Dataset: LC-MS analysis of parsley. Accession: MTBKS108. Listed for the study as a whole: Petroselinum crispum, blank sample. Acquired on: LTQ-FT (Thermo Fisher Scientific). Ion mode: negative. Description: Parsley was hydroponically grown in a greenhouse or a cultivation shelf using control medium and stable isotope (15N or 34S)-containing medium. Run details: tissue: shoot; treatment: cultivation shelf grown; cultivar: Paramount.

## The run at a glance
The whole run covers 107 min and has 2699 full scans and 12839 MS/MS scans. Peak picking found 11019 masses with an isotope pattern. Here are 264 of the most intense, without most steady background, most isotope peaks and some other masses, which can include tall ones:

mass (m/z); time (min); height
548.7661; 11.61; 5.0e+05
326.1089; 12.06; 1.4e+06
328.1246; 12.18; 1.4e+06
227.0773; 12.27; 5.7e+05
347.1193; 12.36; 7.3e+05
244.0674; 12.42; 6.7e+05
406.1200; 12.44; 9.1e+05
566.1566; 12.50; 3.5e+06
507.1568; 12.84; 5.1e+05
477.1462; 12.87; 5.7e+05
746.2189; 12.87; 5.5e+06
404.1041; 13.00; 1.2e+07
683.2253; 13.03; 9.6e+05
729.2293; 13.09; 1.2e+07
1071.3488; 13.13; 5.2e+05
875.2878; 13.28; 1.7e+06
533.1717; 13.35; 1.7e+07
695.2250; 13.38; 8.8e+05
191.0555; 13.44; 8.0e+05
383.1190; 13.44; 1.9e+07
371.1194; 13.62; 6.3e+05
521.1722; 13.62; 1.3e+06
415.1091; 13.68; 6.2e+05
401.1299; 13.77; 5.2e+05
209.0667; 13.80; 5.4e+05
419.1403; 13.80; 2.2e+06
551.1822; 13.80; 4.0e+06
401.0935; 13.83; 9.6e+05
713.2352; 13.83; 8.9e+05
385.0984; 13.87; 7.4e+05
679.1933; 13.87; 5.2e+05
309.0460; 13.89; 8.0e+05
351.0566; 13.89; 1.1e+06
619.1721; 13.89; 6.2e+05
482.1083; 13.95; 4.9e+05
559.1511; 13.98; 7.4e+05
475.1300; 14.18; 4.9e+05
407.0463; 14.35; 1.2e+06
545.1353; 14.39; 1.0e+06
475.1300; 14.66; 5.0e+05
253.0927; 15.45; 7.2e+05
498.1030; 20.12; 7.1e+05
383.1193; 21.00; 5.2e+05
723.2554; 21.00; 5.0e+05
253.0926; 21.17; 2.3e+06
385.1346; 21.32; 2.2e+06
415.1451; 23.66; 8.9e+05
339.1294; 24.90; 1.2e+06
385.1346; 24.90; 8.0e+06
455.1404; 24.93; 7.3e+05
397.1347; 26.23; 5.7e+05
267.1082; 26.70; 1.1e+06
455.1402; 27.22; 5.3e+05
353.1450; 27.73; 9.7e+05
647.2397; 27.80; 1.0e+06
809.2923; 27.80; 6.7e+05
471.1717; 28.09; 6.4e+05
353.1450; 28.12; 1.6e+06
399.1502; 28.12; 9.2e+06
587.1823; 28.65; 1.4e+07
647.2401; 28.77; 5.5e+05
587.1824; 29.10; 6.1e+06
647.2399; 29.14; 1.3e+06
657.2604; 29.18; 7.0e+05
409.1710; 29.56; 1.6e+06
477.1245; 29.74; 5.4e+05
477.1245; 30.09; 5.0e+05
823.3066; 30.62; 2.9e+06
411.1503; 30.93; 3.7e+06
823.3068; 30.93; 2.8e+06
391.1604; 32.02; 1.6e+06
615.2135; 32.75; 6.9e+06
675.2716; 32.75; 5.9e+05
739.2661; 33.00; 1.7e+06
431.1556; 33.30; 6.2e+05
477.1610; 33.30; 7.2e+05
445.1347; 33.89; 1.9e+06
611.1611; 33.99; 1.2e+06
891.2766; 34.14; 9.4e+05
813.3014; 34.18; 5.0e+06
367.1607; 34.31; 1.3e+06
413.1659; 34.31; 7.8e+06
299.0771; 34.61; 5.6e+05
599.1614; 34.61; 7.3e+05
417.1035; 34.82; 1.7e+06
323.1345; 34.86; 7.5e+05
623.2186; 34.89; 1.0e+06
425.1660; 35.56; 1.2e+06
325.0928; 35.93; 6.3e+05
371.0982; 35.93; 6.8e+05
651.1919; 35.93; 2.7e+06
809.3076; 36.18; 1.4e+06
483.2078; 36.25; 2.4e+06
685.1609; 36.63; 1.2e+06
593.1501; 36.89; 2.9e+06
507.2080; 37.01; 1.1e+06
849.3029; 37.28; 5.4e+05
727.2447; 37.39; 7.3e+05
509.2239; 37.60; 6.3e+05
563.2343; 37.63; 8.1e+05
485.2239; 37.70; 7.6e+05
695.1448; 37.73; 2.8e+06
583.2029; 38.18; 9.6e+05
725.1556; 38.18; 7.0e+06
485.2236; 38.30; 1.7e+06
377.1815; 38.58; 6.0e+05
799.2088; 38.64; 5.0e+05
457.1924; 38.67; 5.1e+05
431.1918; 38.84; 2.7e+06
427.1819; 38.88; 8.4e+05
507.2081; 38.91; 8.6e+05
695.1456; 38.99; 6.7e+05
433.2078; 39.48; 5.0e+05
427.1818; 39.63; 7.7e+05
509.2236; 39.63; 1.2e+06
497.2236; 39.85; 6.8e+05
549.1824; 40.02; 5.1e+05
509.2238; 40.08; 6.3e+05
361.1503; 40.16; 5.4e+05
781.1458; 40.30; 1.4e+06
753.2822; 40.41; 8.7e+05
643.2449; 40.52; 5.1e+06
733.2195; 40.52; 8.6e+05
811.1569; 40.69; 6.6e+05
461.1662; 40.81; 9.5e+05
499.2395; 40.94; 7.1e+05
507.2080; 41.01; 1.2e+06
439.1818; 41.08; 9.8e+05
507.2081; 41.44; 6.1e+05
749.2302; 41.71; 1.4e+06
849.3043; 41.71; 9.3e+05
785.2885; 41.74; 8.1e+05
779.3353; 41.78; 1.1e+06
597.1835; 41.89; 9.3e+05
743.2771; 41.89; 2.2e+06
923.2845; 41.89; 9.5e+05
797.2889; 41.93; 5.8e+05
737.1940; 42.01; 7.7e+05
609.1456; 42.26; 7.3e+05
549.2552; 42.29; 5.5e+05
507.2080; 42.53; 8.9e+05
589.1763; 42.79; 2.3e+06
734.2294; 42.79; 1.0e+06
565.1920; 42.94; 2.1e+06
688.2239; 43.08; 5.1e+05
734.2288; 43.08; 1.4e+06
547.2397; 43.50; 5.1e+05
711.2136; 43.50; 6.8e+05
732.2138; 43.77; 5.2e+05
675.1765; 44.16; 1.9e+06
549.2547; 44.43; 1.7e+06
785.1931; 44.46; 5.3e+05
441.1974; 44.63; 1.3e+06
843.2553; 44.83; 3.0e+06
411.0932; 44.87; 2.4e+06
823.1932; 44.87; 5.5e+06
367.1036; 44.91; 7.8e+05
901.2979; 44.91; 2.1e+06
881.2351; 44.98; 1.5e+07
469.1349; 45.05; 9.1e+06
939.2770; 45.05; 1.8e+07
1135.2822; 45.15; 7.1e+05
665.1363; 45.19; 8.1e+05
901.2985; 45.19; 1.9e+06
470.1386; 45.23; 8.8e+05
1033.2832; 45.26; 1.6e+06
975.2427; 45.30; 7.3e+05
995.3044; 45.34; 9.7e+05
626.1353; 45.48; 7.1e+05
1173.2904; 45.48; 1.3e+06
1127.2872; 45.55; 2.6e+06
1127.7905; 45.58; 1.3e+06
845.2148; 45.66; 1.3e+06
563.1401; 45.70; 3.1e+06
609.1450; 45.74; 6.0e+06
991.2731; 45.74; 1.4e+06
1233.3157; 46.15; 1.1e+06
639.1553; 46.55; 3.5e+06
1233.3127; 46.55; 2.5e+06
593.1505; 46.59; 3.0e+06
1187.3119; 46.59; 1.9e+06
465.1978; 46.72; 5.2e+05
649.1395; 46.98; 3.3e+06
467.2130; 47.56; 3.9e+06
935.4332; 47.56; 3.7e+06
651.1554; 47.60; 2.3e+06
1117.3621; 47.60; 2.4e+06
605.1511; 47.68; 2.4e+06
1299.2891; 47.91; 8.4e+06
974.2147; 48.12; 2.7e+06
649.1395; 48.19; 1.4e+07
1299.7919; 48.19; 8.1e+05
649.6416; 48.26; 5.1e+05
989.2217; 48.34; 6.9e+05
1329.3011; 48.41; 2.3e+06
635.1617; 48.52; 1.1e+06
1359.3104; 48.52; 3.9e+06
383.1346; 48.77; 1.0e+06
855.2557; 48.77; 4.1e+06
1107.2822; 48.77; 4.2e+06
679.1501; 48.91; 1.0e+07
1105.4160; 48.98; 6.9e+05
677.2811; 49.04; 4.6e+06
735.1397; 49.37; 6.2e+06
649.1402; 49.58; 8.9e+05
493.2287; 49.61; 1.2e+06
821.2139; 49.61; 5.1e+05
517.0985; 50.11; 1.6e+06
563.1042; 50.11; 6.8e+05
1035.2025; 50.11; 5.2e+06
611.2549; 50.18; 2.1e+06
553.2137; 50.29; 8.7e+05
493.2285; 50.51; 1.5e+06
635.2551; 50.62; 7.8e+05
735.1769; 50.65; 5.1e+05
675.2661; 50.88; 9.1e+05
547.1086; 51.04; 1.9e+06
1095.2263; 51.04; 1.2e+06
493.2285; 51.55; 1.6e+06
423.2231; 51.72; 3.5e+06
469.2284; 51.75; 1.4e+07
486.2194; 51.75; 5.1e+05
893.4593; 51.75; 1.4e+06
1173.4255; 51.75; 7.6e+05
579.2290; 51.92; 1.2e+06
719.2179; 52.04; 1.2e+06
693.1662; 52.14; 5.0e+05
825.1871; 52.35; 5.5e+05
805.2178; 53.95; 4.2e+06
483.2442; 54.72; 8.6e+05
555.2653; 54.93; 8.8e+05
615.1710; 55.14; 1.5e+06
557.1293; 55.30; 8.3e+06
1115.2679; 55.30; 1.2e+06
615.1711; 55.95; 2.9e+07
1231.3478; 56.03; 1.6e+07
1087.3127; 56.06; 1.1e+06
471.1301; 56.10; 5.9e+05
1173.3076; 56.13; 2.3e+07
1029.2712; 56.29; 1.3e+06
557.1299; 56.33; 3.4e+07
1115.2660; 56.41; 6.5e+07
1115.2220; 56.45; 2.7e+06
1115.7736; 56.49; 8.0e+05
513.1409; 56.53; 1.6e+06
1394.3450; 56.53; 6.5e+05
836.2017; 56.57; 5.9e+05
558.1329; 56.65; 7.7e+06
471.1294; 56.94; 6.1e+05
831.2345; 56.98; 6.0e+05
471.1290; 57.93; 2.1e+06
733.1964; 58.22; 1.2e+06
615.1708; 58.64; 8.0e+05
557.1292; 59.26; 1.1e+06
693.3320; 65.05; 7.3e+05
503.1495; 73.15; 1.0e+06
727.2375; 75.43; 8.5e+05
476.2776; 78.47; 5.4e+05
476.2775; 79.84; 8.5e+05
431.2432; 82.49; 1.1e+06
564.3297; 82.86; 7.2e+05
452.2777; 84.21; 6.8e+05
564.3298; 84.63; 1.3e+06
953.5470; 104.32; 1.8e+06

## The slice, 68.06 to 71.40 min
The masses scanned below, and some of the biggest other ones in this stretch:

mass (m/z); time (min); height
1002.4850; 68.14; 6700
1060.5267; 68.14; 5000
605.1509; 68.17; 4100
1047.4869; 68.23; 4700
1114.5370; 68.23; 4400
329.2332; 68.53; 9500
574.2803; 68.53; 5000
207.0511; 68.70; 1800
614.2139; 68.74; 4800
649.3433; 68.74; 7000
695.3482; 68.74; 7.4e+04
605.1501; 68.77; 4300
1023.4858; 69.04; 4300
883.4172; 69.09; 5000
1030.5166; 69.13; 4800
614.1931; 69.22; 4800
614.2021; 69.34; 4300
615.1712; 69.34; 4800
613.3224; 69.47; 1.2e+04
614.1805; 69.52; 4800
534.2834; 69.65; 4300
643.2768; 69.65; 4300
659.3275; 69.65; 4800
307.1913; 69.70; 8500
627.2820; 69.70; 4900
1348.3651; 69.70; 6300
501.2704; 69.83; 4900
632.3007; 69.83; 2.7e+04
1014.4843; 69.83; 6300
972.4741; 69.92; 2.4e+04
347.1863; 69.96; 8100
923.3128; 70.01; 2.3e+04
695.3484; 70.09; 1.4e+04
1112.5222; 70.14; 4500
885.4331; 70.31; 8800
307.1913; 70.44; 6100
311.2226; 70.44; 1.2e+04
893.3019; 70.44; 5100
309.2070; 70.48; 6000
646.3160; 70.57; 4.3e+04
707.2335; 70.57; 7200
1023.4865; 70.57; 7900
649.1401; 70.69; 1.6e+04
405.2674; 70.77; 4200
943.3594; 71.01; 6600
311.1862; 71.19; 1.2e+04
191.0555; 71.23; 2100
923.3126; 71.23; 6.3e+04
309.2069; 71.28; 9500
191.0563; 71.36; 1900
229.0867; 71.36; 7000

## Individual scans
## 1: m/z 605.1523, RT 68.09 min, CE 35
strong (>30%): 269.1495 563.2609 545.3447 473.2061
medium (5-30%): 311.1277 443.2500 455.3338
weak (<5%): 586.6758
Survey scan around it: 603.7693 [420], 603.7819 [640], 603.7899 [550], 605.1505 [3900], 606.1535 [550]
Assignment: Ion formula probably C28H29O15-. A better scan would help confirm this. Some main peaks are unassigned, so the spectrum may be mixed.

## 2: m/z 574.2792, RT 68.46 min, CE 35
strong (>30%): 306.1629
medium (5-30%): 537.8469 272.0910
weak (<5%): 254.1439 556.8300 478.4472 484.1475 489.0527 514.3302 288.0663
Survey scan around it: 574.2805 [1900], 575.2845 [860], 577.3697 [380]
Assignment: Tentative formulas, best first: C27H45NO10P-, score 0.63. The first would be C27H46NO10P as [M-H]-. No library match.

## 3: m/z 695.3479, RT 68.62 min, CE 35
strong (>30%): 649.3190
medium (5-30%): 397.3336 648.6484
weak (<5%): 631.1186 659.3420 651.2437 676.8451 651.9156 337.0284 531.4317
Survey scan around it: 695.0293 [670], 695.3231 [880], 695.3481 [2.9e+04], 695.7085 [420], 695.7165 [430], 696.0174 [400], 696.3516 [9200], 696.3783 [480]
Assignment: Ion formula probably C32H55O16-. A better scan would help confirm this. Some main peaks are unassigned, so the spectrum may be mixed.

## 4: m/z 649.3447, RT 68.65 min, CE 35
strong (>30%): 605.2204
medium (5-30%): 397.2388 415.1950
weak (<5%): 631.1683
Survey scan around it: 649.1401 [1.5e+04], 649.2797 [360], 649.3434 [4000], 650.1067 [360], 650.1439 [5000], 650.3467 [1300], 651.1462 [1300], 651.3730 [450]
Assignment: Ion formula probably C31H53O14-. This ion alone may not settle the call. Some main peaks are unassigned, so the spectrum may be mixed. The spectrum may be mixed.

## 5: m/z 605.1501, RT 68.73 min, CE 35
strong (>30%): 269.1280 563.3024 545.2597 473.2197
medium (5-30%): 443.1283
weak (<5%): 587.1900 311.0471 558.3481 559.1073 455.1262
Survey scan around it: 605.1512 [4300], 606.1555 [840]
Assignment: Ion formula probably C28H29O15-. A better scan would help confirm this. Some main peaks are unassigned, so the spectrum may be mixed.

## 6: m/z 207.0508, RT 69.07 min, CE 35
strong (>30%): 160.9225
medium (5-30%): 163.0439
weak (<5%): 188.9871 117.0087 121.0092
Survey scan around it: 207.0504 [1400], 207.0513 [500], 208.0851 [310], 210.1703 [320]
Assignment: Ion formula probably C7H11O7-. Some main peaks are unassigned, so the spectrum may be mixed.

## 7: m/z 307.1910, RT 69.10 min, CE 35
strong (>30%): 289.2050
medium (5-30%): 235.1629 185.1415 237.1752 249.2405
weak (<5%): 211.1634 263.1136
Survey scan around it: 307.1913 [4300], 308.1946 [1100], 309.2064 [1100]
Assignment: Ion formula probably C18H27O4-. Some main peaks are unassigned, so the spectrum may be mixed.

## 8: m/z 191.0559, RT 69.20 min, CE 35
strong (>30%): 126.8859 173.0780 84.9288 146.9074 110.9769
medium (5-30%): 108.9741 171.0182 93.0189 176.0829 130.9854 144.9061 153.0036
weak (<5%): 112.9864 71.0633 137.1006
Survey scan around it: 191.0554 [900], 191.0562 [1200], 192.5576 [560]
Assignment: Ion formula probably C7H11O6-. Some main peaks are unassigned, so the spectrum may be mixed.

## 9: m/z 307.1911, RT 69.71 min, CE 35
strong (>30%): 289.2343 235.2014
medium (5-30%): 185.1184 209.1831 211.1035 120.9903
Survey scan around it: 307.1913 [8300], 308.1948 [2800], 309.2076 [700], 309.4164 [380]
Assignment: Ion formula probably C18H27O4-. A better scan would help confirm this. Some main peaks are unassigned, so the spectrum may be mixed.

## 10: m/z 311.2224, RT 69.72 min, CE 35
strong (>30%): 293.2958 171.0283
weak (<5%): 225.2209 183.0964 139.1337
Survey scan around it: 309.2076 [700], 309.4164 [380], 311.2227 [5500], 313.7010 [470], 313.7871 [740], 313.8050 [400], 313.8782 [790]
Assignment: Ion formula probably C18H31O4-. Some main peaks are unassigned, so the spectrum may be mixed.

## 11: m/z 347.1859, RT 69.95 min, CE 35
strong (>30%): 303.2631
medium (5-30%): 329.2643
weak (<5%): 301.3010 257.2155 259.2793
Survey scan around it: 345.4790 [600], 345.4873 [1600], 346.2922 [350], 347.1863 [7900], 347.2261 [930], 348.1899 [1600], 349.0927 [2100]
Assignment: Ion formula probably C20H27O5-. Some main peaks are unassigned, so the spectrum may be mixed.

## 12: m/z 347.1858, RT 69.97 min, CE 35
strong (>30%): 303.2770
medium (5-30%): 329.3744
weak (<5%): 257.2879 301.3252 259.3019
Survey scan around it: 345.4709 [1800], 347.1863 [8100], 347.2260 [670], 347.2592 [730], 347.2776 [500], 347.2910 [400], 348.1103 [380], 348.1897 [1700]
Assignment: Ion formula probably C20H27O5-. Some main peaks are unassigned, so the spectrum may be mixed.

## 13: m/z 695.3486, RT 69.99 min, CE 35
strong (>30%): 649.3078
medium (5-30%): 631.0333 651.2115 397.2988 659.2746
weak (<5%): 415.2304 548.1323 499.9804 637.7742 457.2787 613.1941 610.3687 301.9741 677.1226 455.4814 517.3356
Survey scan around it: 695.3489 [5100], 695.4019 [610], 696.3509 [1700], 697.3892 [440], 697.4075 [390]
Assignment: Ion formula probably C32H55O16-.
Annotated peaks:
649.3078 = C30H49O15- (loss of C2H6O)

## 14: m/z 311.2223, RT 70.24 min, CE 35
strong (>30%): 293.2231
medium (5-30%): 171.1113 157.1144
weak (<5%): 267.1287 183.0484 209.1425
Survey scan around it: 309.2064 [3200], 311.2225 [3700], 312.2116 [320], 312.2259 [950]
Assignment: Ion formula probably C18H31O4-. Some main peaks are unassigned, so the spectrum may be mixed.

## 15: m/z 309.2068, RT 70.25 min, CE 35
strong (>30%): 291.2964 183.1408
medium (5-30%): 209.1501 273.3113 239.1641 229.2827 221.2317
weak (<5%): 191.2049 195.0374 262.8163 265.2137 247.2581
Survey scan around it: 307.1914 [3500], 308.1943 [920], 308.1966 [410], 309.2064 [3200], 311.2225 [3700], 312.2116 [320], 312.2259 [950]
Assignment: Ion formula probably C18H29O4-. Some main peaks are unassigned, so the spectrum may be mixed.

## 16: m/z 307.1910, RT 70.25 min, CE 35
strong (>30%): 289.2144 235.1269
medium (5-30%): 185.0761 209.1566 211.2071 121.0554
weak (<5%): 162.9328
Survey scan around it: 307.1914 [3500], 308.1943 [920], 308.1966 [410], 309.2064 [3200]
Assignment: Ion formula probably C18H27O4-. A better scan would help confirm this. Some main peaks are unassigned, so the spectrum may be mixed.

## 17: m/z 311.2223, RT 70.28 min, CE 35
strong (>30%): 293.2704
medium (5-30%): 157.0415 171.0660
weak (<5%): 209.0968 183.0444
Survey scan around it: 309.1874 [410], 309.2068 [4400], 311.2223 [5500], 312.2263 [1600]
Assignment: Ion formula C18H31O4-; adduct and structure open. A better scan would help confirm this. Some main peaks are unassigned, so the spectrum may be mixed.

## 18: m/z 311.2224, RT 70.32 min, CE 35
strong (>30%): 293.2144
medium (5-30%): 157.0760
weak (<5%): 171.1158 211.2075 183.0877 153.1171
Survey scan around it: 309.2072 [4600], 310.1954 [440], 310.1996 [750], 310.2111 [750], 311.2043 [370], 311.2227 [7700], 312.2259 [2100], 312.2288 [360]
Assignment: Ion C18H31O4-, likely [M-H]- of C18H32O4; structure open.

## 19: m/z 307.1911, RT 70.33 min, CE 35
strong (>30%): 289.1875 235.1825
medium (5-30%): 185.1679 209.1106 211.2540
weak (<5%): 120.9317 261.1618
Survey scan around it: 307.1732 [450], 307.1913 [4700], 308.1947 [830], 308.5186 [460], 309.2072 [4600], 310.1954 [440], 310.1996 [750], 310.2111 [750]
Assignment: Ion formula probably C18H27O4-. A better scan would help confirm this. Some main peaks are unassigned, so the spectrum may be mixed.

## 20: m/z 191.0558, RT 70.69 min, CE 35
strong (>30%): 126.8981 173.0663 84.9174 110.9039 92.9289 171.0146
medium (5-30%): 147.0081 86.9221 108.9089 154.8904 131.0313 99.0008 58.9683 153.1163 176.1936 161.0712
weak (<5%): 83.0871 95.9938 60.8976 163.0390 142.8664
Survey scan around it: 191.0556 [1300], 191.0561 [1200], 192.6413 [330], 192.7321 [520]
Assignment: Ion formula probably C7H11O6-. Some main peaks are unassigned, so the spectrum may be mixed.

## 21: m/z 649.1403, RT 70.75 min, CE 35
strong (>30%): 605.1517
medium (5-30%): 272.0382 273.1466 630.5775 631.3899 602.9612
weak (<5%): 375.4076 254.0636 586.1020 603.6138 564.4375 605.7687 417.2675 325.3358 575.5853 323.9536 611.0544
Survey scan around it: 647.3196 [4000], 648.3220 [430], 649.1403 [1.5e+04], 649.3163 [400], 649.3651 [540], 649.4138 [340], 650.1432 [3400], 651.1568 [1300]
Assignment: Losses from the precursor: CO2 to 605.1517. Tentative formulas, best first: C22H34O20P-, score 0.37. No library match.

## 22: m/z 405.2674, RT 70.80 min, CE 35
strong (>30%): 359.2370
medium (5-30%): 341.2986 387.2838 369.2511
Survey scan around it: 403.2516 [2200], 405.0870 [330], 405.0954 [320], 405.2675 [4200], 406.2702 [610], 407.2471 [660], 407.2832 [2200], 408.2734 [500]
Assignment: Tentative formulas, best first: C24H38ClN2O-, score 0.14. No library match.

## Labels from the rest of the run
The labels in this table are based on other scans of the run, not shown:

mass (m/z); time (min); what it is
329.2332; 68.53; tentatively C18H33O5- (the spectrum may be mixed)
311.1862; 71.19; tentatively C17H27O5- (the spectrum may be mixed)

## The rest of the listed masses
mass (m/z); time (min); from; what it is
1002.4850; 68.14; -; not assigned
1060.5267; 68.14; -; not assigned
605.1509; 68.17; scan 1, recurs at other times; tentatively C28H29O15- (the spectrum may be mixed) (perhaps background, or a peak's tail)
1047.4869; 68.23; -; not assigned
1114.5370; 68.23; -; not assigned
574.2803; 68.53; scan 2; not assigned
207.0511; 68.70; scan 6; tentatively C7H11O7- (the spectrum may be mixed)
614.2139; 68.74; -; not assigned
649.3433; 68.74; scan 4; tentatively C31H53O14- (the spectrum may be mixed)
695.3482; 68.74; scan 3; tentatively C32H55O16- (the spectrum may be mixed)
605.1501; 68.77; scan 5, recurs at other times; tentatively C28H29O15- (the spectrum may be mixed) (perhaps background, or a peak's tail)
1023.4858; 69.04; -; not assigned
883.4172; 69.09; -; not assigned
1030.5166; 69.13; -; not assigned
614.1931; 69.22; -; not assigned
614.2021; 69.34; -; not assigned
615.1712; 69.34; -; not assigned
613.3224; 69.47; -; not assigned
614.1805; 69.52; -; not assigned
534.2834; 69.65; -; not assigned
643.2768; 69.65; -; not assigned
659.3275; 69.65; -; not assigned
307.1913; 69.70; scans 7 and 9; tentatively C18H27O4- (the spectrum may be mixed)
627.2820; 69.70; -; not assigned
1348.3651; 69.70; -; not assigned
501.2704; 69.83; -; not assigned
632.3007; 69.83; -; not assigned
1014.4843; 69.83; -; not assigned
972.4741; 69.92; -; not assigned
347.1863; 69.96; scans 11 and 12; tentatively C20H27O5- (the spectrum may be mixed)
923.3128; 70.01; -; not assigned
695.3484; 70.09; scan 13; tentatively C32H55O16-
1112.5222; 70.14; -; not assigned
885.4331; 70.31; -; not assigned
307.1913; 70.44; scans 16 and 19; tentatively C18H27O4- (the spectrum may be mixed)
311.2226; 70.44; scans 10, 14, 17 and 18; probably C18H32O4 [M-H]-
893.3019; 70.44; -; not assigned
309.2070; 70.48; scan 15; tentatively C18H29O4- (the spectrum may be mixed)
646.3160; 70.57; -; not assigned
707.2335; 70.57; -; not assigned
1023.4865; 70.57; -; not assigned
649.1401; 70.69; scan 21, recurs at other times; not assigned (perhaps background, or a peak's tail)
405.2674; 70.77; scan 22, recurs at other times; not assigned (perhaps background, or a peak's tail)
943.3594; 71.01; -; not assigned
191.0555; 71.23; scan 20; tentatively C7H11O6- (the spectrum may be mixed)
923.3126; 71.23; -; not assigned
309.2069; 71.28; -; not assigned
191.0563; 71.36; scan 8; tentatively C7H11O6- (the spectrum may be mixed)
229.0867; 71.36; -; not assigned